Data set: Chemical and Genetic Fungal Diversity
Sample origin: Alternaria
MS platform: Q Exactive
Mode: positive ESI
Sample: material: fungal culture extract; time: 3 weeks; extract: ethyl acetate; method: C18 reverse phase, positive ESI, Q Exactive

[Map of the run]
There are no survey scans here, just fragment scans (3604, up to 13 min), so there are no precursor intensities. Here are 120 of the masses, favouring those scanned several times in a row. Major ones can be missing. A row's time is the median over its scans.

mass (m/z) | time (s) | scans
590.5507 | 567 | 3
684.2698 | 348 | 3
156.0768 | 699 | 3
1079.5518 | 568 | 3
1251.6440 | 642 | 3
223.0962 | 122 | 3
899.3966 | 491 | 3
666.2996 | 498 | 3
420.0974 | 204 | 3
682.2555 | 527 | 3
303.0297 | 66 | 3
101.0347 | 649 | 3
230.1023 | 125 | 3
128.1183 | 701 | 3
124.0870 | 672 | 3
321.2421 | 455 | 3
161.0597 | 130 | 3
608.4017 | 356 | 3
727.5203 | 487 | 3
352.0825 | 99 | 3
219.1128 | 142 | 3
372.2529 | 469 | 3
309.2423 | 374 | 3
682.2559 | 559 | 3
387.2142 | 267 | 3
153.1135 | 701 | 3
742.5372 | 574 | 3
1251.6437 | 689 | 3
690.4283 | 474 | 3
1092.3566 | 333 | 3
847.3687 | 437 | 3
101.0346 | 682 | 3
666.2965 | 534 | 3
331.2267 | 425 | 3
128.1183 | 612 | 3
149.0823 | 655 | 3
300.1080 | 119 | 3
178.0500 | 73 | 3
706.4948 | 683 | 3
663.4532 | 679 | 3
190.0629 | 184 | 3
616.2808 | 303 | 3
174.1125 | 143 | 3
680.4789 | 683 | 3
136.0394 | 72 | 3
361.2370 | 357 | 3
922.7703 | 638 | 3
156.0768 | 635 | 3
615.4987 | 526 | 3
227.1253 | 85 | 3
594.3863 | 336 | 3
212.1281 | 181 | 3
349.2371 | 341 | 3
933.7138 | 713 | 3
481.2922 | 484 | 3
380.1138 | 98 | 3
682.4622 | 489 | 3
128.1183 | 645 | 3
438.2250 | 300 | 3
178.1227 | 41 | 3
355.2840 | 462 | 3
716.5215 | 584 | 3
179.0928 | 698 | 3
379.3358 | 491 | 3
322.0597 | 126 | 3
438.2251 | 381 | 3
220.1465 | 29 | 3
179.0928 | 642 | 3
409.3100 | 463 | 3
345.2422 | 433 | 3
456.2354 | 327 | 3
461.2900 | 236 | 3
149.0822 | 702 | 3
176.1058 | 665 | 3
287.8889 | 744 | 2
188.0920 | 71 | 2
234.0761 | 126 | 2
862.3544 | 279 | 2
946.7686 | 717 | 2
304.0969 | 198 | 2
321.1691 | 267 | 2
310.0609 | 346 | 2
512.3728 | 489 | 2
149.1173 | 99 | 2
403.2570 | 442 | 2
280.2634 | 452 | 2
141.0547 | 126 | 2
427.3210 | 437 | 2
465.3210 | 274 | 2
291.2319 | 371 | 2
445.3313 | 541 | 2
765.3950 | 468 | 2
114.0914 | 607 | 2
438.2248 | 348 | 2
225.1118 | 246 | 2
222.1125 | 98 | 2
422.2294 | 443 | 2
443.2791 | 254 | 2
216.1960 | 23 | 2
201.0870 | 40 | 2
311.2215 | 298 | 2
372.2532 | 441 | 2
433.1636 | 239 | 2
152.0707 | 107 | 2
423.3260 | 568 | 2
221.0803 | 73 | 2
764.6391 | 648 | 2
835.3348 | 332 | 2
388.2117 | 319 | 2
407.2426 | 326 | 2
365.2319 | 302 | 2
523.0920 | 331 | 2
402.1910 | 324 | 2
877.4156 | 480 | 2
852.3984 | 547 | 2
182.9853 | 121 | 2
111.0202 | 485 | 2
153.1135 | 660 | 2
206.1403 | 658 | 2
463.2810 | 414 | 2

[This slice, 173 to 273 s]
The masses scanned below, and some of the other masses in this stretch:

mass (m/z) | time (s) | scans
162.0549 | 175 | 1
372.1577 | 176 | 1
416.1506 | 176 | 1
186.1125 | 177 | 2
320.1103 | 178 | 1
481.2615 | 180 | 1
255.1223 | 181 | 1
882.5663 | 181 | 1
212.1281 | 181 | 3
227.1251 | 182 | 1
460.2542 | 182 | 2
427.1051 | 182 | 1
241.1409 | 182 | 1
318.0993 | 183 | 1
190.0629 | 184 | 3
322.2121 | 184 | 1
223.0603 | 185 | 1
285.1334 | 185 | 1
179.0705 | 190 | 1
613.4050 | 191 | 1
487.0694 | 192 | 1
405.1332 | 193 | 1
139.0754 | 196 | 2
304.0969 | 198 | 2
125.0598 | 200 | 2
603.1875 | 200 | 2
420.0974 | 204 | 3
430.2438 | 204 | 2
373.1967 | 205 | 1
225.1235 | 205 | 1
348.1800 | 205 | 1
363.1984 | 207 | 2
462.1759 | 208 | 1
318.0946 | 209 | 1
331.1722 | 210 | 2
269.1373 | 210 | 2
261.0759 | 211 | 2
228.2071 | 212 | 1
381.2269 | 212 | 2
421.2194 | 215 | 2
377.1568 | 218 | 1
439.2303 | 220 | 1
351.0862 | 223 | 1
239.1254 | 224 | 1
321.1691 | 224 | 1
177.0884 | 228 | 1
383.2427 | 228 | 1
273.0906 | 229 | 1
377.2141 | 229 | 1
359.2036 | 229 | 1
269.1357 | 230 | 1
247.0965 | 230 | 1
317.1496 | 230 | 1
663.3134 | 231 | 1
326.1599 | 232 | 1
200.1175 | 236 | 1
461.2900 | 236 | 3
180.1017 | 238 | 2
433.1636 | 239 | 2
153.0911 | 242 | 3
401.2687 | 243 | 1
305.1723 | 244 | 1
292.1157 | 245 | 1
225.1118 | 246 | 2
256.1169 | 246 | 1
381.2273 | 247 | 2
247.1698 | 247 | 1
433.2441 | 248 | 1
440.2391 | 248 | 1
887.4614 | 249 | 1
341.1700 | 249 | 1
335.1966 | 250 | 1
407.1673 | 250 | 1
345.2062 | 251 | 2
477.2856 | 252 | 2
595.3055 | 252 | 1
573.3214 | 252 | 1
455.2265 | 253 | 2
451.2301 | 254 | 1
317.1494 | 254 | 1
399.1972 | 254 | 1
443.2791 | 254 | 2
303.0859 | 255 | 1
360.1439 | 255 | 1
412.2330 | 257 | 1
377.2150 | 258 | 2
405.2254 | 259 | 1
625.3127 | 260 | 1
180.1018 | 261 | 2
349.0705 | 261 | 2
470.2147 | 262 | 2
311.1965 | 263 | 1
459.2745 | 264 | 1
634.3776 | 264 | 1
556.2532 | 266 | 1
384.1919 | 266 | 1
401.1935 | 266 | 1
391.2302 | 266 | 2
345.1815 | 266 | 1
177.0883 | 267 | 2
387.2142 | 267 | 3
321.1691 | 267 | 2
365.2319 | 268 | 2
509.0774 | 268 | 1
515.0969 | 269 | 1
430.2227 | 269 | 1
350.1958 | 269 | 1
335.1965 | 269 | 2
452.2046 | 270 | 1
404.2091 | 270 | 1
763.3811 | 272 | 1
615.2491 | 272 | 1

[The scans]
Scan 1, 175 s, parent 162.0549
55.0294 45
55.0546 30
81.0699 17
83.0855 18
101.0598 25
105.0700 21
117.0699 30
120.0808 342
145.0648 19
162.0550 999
Ion formula probably C9H8NO2+. This scan alone may not settle the call.

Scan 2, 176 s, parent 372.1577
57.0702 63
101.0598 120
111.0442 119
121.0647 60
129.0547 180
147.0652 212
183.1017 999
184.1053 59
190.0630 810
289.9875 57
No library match. Candidate ion formulas, none certain: C17H27NO6P+ 0.24. By mass alone: 147.0652 C6H11O4+, 129.0547 C6H9O3+, 121.0647 C8H9O+, 111.0442 C6H7O2+, 101.0598 C5H9O2+, 57.0702 C4H9+.

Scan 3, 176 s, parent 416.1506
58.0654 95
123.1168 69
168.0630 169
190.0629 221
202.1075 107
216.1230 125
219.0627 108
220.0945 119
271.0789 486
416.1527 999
Ion formula probably C16H27NNaO10+.
Assigned peaks: 416.1527 precursor; 271.0789 C10H16NaO7+; 220.0945 C10H15NNaO3+; 219.0627 C10H12NaO4+; 216.1230 C10H18NO4+; 202.1075 C9H16NO4+; 168.0630 C6H11NNaO3+; 123.1168 C9H15+; 58.0654 C3H8N+

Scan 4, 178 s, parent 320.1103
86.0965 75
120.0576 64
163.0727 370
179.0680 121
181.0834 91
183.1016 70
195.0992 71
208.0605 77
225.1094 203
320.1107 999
Ion formula probably C14H19NNaO6+.
Assigned peaks: 320.1107 precursor; 208.0605 C10H10NO4+; 195.0992 C9H16NaO3+; 183.1016 C10H15O3+; 181.0834 C8H14NaO3+; 179.0680 C8H12NaO3+; 163.0727 C8H12NaO2+; 120.0576 C8H8O+•; 86.0965 C5H12N+

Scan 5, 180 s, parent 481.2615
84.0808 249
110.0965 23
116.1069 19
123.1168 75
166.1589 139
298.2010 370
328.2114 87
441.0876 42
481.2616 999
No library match. Formula: undetermined. By mass alone: 166.1589 C11H20N+, 123.1168 C9H15+, 116.1069 C6H14NO+, 110.0965 C7H12N+, 84.0808 C5H10N+. Often a marker: 84.0808 (lysine or pipecolate immonium); isomers are possible.

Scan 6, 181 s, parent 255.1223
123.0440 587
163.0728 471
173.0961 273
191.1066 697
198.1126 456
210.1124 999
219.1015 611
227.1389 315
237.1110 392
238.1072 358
Ion formula C13H19O5+; adduct and structure open. This scan alone may not settle the call.

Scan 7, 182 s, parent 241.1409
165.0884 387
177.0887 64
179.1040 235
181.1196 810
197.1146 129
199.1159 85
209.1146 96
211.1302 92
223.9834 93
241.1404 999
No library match. Candidate ion formulas, none certain: C11H22NaO4+ 0.09. Losses from the precursor: CH2O to 211.1302, CH4O to 209.1146, C2H4O2 to 181.1196.

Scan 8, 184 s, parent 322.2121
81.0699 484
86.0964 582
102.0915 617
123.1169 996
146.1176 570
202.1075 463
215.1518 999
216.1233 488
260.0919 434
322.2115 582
Ion formula probably C17H28N3O3+.
Assigned peaks: 322.2115 precursor; 146.1176 C7H16NO2+; 123.1169 C9H15+; 102.0915 C5H12NO+; 86.0964 C5H12N+; 81.0699 C6H9+

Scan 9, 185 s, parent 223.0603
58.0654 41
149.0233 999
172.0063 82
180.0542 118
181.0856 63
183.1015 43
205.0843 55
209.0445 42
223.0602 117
C11H11O5+; most likely C11H10O5 as [M+H]+. No structure assigned.
Assigned peaks: 223.0602 precursor; 209.0445 C10H9O5+ loss of CH2; 149.0233 C8H5O3+ loss of C3H6O2

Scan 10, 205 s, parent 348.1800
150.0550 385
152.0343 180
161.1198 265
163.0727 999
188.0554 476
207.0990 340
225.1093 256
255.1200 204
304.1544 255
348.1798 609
Ion formula probably C19H26NO5+.
Assigned peaks: 348.1798 precursor; 304.1544 C17H22NO4+ loss of C2H4O; 188.0554 C7H10NO5+; 161.1198 C11H15N+•; 152.0343 C7H6NO3+; 150.0550 C8H8NO2+

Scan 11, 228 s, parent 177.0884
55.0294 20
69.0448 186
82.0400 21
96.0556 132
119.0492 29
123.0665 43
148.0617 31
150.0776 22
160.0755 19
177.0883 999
Ion formula C7H9N6+; adduct and structure open.
Assigned peaks: 177.0883 precursor; 150.0776 C6H8N5+ loss of HCN; 148.0617 C6H6N5+ loss of CH3N; 123.0665 C5H7N4+ loss of C2H2N2; 96.0556 C4H6N3+ loss of C3H3N3; 82.0400 C3H4N3+ loss of C4H5N3; 69.0448 C3H5N2+; 55.0294 C2H3N2+

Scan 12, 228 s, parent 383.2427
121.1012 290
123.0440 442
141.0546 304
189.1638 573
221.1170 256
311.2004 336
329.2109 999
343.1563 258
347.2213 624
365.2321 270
Ion formula C21H35O6+; adduct and structure open. Class: Prenol lipids.
Assigned peaks: 365.2321 C21H33O5+ loss of H2O; 347.2213 C21H31O4+ loss of 2 H2O; 329.2109 C21H29O3+ loss of 3 H2O; 311.2004 C21H27O2+; 221.1170 C13H17O3+; 189.1638 C14H21+; 141.0546 C7H9O3+; 123.0440 C7H7O2+; 121.1012 C9H13+

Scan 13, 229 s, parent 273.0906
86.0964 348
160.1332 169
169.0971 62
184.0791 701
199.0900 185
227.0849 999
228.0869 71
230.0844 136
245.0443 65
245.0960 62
C11H17N2O4S+; most likely C11H16N2O4S as [M+H]+. No structure assigned. Class: Carboxylic acids and derivatives.
Assigned peaks: 245.0960 C10H17N2O3S+ loss of CO; 230.0844 C10H16NO3S+ loss of HNCO; 227.0849 C10H15N2O2S+ loss of CH2O2; 199.0900 C9H15N2OS+ loss of C2H2O3; 184.0791 C9H14NOS+ loss of C2H3NO3; 169.0971 C8H13N2O2+; 86.0964 C5H12N+

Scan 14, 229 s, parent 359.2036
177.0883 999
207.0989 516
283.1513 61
Ion formula C14H27N6O5+; adduct and structure open. Class: Organonitrogen compounds.
Assigned peaks: 283.1513 C11H19N6O3+ loss of C3H8O2; 177.0883 C7H9N6+

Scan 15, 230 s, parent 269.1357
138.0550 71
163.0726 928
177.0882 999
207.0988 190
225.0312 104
Ion formula C12H22NaO5+; adduct and structure open. Another ion of the same compound would help confirm this.
Assigned peaks: 207.0988 C10H16NaO3+ loss of C2H6O2; 177.0882 C9H14NaO2+ loss of C3H8O3; 163.0726 C8H12NaO2+

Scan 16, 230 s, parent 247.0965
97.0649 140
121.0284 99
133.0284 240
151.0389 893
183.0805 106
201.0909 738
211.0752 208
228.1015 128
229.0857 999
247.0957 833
Ion formula C14H15O4+; adduct and structure open.
Assigned peaks: 247.0957 precursor; 229.0857 C14H13O3+ loss of H2O; 211.0752 C14H11O2+ loss of 2 H2O; 201.0909 C13H13O2+ loss of CH2O2; 183.0805 C13H11O+ loss of CH2O2 + H2O; 151.0389 C8H7O3+ loss of C6H8O; 133.0284 C8H5O2+; 121.0284 C7H5O2+; 97.0649 C6H9O+

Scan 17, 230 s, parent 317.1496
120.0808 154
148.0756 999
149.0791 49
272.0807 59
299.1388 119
Ion formula probably C17H21N2O4+.
Assigned peaks: 299.1388 C17H19N2O3+ loss of H2O; 148.0756 C9H10NO+; 120.0808 C8H10N+

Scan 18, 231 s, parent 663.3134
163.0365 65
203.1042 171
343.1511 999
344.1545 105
Ion formula C36H48NaO10+; adduct and structure open.
Assigned peaks: 343.1511 C18H24NaO5+; 203.1042 C11H16NaO2+; 163.0365 C7H8NaO3+

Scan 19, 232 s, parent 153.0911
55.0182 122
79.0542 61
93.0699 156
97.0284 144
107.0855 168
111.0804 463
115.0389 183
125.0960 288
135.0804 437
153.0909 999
Ion formula C9H13O2+; adduct and structure open.
Assigned peaks: 153.0909 precursor; 135.0804 C9H11O+ loss of H2O; 125.0960 C8H13O+ loss of CO; 111.0804 C7H11O+ loss of C2H2O; 107.0855 C8H11+ loss of CH2O2; 97.0284 C5H5O2+ loss of C4H8; 93.0699 C7H9+ loss of C2H4O2; 79.0542 C6H7+ loss of C3H6O2; 55.0182 C3H3O+ loss of C6H10O

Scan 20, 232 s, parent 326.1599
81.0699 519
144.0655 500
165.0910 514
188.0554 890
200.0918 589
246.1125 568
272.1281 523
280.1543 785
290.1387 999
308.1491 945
C16H24NO6+; most likely C16H23NO6 as [M+H]+. No structure assigned.
Assigned peaks: 308.1491 C16H22NO5+ loss of H2O; 290.1387 C16H20NO4+ loss of 2 H2O; 280.1543 C15H22NO4+ loss of CH2O2; 272.1281 C16H18NO3+ loss of 3 H2O; 246.1125 C14H16NO3+; 200.0918 C9H14NO4+; 188.0554 C7H10NO5+; 165.0910 C10H13O2+; 144.0655 C6H10NO3+; 81.0699 C6H9+

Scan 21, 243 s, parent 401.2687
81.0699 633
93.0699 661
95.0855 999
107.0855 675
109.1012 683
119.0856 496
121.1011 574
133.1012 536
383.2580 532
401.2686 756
Level 3: related to the [M+H]+ ion of terpestacin, CC1=CCC2(C)C(=O)C(=O)C(=C(C)CO)C2CCC(C)C(O)CCC(C)=CCC1, with -H2 (-2.0157 Da). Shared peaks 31, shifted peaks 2. Formula C25H36O4, [M+H]+. Likely change: two fewer hydrogens (one more ring or double bond). Treat the relationship as a lead only.
Assigned peaks: 401.2686 precursor; 383.2580 C25H35O3+ loss of H2O; 133.1012 C10H13+; 121.1011 C9H13+; 119.0856 C9H11+; 109.1012 C8H13+; 107.0855 C8H11+; 95.0855 C7H11+; 93.0699 C7H9+; 81.0699 C6H9+

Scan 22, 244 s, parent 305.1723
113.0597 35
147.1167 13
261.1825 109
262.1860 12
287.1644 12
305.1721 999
C16H26NaO4+; most likely C16H26O4 as [M+Na]+. No structure assigned.
Assigned peaks: 305.1721 precursor; 261.1825 C15H26NaO2+ loss of CO2; 147.1167 C11H15+; 113.0597 C6H9O2+

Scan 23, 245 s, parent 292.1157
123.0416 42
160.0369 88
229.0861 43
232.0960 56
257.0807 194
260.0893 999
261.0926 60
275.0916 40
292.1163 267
C13H19NNaO5+; most likely C13H19NO5 as [M+Na]+. No structure assigned.
Assigned peaks: 292.1163 precursor; 260.0893 C12H15NNaO4+ loss of CH4O; 232.0960 C13H14NO3+; 160.0369 C7H7NNaO2+; 123.0416 C5H8NaO2+

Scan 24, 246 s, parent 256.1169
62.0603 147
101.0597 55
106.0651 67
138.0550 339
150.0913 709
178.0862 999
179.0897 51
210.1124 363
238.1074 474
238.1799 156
C12H18NO5+; most likely C12H17NO5 as [M+H]+. No structure assigned.
Assigned peaks: 238.1074 C12H16NO4+ loss of H2O; 210.1124 C11H16NO3+ loss of CH2O2; 178.0862 C10H12NO2+ loss of C2H6O3; 150.0913 C9H12NO+; 138.0550 C7H8NO2+; 106.0651 C7H8N+; 101.0597 C5H9O2+; 62.0603 C2H8NO+

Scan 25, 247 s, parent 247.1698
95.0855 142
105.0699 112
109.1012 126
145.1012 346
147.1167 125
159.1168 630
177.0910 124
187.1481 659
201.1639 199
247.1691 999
Ion formula C16H23O2+; adduct and structure open.
Assigned peaks: 247.1691 precursor; 201.1639 C15H21+ loss of CH2O2; 187.1481 C14H19+ loss of C2H4O2; 177.0910 C11H13O2+ loss of C5H10; 159.1168 C12H15+ loss of C4H8O2; 147.1167 C11H15+; 145.1012 C11H13+; 109.1012 C8H13+; 105.0699 C8H9+; 95.0855 C7H11+

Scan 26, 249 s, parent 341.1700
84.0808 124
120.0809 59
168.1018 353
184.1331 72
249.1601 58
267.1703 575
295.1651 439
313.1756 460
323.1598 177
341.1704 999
C16H25N2O6+; most likely C16H24N2O6 as [M+H]+. No structure assigned.
Assigned peaks: 341.1704 precursor; 323.1598 C16H23N2O5+ loss of H2O; 313.1756 C15H25N2O5+ loss of CO; 295.1651 C15H23N2O4+ loss of CH2O2; 267.1703 C14H23N2O3+ loss of C2H2O3; 249.1601 C14H21N2O2+ loss of C2H4O4; 184.1331 C10H18NO2+; 168.1018 C9H14NO2+; 120.0809 C8H10N+; 84.0808 C5H10N+

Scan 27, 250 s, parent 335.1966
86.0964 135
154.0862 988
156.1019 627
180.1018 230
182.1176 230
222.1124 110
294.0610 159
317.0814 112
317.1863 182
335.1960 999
C18H27N2O4+; most likely C18H26N2O4 as [M+H]+. No structure assigned.
Assigned peaks: 335.1960 precursor; 317.1863 C18H25N2O3+ loss of H2O; 222.1124 C12H16NO3+; 182.1176 C10H16NO2+; 180.1018 C10H14NO2+; 156.1019 C8H14NO2+; 154.0862 C8H12NO2+; 86.0964 C5H12N+

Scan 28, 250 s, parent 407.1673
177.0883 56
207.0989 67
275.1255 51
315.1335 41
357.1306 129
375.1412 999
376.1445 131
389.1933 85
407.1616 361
C19H28NaO8+; most likely C19H28O8 as [M+Na]+. No structure assigned.
Assigned peaks: 375.1412 C18H24NaO7+ loss of CH4O; 275.1255 C14H20NaO4+; 207.0989 C10H16NaO3+; 177.0883 C9H14NaO2+

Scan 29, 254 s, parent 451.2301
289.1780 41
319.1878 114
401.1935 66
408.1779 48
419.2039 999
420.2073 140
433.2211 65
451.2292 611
C22H36NaO8+; most likely C22H36O8 as [M+Na]+. No structure assigned.
Assigned peaks: 451.2292 precursor; 433.2211 C22H34NaO7+ loss of H2O; 419.2039 C21H32NaO7+ loss of CH4O; 319.1878 C17H28NaO4+; 289.1780 C16H26NaO3+

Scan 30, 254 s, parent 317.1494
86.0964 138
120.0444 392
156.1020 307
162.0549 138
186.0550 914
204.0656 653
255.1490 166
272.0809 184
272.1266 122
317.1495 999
C17H21N2O4+; most likely C17H20N2O4 as [M+H]+. No structure assigned.
Assigned peaks: 317.1495 precursor; 255.1490 C16H19N2O+ loss of CH2O3; 204.0656 C11H10NO3+; 186.0550 C11H8NO2+; 162.0549 C9H8NO2+; 156.1020 C8H14NO2+; 120.0444 C7H6NO+; 86.0964 C5H12N+

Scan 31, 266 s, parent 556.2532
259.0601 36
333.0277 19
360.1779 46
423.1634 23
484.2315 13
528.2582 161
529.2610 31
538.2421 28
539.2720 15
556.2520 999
C29H35N5NaO5+; most likely C29H35N5O5 as [M+Na]+. No structure assigned. Class: Carboxylic acids and derivatives.
Assigned peaks: 556.2520 precursor; 538.2421 C29H33N5NaO4+ loss of H2O; 528.2582 C28H35N5NaO4+ loss of CO; 484.2315 C26H31N5NaO3+ loss of C3H4O2; 423.1634 C20H24N4NaO5+; 360.1779 C18H27NNaO5+; 259.0601 C14H11O5+

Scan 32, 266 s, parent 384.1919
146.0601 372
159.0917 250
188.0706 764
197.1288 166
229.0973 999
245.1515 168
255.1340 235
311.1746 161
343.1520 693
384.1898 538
C21H26N3O4+; most likely C21H25N3O4 as [M+H]+. No structure assigned.
Assigned peaks: 384.1898 precursor; 343.1520 C18H21N3O4+•; 311.1746 C19H23N2O2+ loss of C2H3NO2; 255.1340 C12H19N2O4+; 245.1515 C14H19N3O+•; 229.0973 C13H13N2O2+; 197.1288 C10H17N2O2+; 188.0706 C11H10NO2+; 159.0917 C10H11N2+; 146.0601 C9H8NO+

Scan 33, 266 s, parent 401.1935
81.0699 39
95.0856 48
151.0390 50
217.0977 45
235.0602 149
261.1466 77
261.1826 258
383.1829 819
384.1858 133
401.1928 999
C21H30NaO6+; most likely C21H30O6 as [M+Na]+. No structure assigned.
Assigned peaks: 401.1928 precursor; 383.1829 C21H28NaO5+ loss of H2O; 261.1826 C15H26NaO2+; 261.1466 C14H22NaO3+; 235.0602 C12H11O5+; 151.0390 C8H7O3+; 95.0856 C7H11+; 81.0699 C6H9+

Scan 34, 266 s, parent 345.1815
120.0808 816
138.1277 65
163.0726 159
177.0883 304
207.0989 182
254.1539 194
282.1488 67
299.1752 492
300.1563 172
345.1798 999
Ion formula C19H25N2O4+; adduct and structure open. Class: Carboxylic acids and derivatives.
Assigned peaks: 345.1798 precursor; 299.1752 C18H23N2O2+ loss of CH2O2; 282.1488 C18H20NO2+ loss of CH5NO2; 254.1539 C17H20NO+ loss of C2H5NO3; 138.1277 C9H16N+; 120.0808 C8H10N+

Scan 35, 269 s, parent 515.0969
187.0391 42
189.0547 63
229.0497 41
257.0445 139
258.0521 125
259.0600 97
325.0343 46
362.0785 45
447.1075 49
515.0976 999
Ion formula C28H19O10+; adduct and structure open.
Assigned peaks: 515.0976 precursor; 362.0785 C21H14O6+•; 325.0343 C17H9O7+; 259.0600 C14H11O5+; 258.0521 C14H10O5+•; 257.0445 C14H9O5+; 229.0497 C13H9O4+; 189.0547 C11H9O3+; 187.0391 C11H7O3+

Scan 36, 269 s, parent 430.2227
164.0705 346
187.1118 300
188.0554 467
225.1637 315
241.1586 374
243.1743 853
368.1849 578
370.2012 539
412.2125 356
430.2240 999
C24H32NO6+; most likely C24H31NO6 as [M+H]+. No structure assigned.
Assigned peaks: 430.2240 precursor; 412.2125 C24H30NO5+ loss of H2O; 370.2012 C22H28NO4+ loss of C2H4O2; 368.1849 C22H26NO4+ loss of C2H6O2; 243.1743 C17H23O+; 241.1586 C17H21O+; 225.1637 C17H21+; 188.0554 C7H10NO5+; 187.1118 C13H15O+; 164.0705 C9H10NO2+

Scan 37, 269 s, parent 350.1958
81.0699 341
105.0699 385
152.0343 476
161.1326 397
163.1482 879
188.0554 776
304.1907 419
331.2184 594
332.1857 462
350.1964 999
C19H28NO5+; most likely C19H27NO5 as [M+H]+. No structure assigned.
Assigned peaks: 350.1964 precursor; 332.1857 C19H26NO4+ loss of H2O; 304.1907 C18H26NO3+ loss of CH2O2; 188.0554 C7H10NO5+; 163.1482 C12H19+; 161.1326 C12H17+; 152.0343 C7H6NO3+; 105.0699 C8H9+; 81.0699 C6H9+

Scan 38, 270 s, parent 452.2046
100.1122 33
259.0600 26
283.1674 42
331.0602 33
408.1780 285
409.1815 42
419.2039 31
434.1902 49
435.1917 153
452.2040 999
Comes out with scan 36, and the two masses fit one molecule, C24H31NO6, as [M+H]+ there and [M+Na]+ here. That would make the ion C24H31NNaO6+.
Assigned peaks: 452.2040 precursor; 408.1780 C22H27NNaO5+ loss of C2H4O; 283.1674 C17H24NaO2+; 259.0600 C14H11O5+; 100.1122 C6H14N+

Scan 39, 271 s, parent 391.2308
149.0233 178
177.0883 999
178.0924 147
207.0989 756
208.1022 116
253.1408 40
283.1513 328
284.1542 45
C15H31N6O6+; most likely C15H30N6O6 as [M+H]+. No structure assigned.
Assigned peaks: 207.0989 C8H11N6O+; 177.0883 C7H9N6+; 149.0233 C8H5O3+

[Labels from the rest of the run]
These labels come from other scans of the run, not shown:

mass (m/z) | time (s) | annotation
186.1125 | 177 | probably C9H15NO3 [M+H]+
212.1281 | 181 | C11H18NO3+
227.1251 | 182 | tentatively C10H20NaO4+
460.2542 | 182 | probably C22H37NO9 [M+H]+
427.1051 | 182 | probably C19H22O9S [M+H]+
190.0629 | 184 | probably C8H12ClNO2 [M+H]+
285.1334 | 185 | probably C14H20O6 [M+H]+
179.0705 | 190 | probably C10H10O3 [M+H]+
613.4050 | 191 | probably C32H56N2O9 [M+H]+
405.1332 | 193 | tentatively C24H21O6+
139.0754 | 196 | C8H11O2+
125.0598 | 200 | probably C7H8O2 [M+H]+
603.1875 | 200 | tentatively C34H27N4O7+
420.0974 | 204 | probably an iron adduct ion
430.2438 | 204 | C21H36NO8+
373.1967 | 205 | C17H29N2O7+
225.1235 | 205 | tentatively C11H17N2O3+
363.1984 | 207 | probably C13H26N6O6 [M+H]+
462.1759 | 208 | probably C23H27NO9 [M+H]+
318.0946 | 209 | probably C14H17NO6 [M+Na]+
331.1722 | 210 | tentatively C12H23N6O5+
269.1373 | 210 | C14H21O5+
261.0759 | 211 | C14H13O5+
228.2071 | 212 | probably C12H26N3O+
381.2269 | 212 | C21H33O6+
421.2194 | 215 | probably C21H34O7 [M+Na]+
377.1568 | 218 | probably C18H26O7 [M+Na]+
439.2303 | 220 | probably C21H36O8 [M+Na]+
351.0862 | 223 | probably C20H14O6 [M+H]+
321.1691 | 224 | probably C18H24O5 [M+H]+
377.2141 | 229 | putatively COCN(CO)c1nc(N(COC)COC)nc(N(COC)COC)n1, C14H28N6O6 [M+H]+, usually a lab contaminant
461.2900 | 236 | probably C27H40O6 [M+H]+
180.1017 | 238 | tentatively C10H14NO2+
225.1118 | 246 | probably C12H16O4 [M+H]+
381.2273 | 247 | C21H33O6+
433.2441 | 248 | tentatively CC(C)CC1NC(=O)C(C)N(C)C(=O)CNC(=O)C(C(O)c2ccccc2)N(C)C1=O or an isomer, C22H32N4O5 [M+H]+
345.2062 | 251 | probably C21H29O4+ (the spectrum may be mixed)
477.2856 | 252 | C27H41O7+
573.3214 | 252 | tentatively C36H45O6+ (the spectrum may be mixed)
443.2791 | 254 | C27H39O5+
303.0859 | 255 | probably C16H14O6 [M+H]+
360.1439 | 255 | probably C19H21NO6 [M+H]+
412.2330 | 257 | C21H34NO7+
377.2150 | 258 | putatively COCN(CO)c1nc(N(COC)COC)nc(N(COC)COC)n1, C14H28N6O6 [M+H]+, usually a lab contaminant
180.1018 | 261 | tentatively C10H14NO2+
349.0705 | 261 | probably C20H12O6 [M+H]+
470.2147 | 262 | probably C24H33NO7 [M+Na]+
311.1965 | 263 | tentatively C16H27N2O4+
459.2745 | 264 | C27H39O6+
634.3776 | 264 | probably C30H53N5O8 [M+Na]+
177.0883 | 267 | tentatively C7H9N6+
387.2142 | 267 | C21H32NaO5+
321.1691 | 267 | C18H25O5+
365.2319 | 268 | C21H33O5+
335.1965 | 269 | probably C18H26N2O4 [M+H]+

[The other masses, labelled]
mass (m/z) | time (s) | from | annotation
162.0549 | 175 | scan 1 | tentatively C9H8NO2+
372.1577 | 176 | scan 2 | unassigned
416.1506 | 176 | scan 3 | tentatively C16H27NNaO10+
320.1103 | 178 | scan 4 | tentatively C14H19NNaO6+
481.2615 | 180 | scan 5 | unassigned
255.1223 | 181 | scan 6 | probably C13H19O5+
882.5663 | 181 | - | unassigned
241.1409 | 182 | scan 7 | unassigned
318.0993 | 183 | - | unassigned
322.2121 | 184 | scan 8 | tentatively C17H28N3O3+
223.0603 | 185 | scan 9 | probably C11H10O5 [M+H]+
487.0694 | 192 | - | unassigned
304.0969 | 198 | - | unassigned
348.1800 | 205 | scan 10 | tentatively C19H26NO5+
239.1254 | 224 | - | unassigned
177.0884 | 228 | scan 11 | C7H9N6+
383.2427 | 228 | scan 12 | C21H35O6+
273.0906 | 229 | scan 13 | probably C11H16N2O4S [M+H]+
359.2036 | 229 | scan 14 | C14H27N6O5+
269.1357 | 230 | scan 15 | probably C12H22NaO5+
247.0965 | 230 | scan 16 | C14H15O4+
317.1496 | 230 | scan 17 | tentatively C17H21N2O4+
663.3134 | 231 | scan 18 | C36H48NaO10+
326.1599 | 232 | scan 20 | probably C16H23NO6 [M+H]+
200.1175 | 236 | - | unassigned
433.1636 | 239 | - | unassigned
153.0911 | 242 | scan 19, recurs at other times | C9H13O2+ (perhaps background, or a peak's tail)
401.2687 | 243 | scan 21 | probably C25H36O4 [M+H]+
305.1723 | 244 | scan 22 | probably C16H26O4 [M+Na]+
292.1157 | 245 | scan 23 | probably C13H19NO5 [M+Na]+
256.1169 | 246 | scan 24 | probably C12H17NO5 [M+H]+
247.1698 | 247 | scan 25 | C16H23O2+
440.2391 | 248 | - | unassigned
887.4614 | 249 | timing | probably [2M+Na]+ of the molecule that gives 433.2441 (C22H32N4O5)
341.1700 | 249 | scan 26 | probably C16H24N2O6 [M+H]+
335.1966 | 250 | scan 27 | probably C18H26N2O4 [M+H]+
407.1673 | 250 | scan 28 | probably C19H28O8 [M+Na]+
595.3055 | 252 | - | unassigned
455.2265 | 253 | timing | probably [M+Na]+ of the molecule that gives 433.2441 (C22H32N4O5)
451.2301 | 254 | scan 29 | probably C22H36O8 [M+Na]+
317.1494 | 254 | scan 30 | probably C17H20N2O4 [M+H]+
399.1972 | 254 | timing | probably [M+Na]+ of the molecule that gives 377.2150 (putatively COCN(CO)c1nc(N(COC)COC)nc(N(COC)COC)n1), usually a lab contaminant
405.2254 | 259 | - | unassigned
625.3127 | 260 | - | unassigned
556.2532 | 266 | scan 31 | probably C29H35N5O5 [M+Na]+
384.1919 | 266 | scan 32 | probably C21H25N3O4 [M+H]+
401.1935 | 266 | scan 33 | probably C21H30O6 [M+Na]+
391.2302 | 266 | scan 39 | probably C15H30N6O6 [M+H]+
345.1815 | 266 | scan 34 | C19H25N2O4+
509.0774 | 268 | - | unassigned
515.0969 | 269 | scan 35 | C28H19O10+
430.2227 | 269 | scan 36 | probably C24H31NO6 [M+H]+
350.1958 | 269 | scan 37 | probably C19H27NO5 [M+H]+
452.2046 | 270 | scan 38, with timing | probably [M+Na]+ of the molecule that gives 430.2227 (C24H31NO6)
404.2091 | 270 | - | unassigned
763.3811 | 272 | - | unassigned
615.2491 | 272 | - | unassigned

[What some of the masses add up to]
- At 248 s, 3 masses probably come from one molecule, tentatively CC(C)CC1NC(=O)C(C)N(C)C(=O)CNC(=O)C(C(O)c2ccccc2)N(C)C1=O or an isomer (C22H32N4O5): 433.2441 [M+H]+, 455.2265 [M+Na]+ and 887.4614 [2M+Na]+.
- At 258 s, 2 masses probably come from one molecule, putatively COCN(CO)c1nc(N(COC)COC)nc(N(COC)COC)n1 (C14H28N6O6), usually a lab contaminant: 377.2150 [M+H]+ and 399.1972 [M+Na]+.
- At 269 s, 2 masses probably come from one molecule, C24H31NO6: 430.2227 [M+H]+ and 452.2046 [M+Na]+.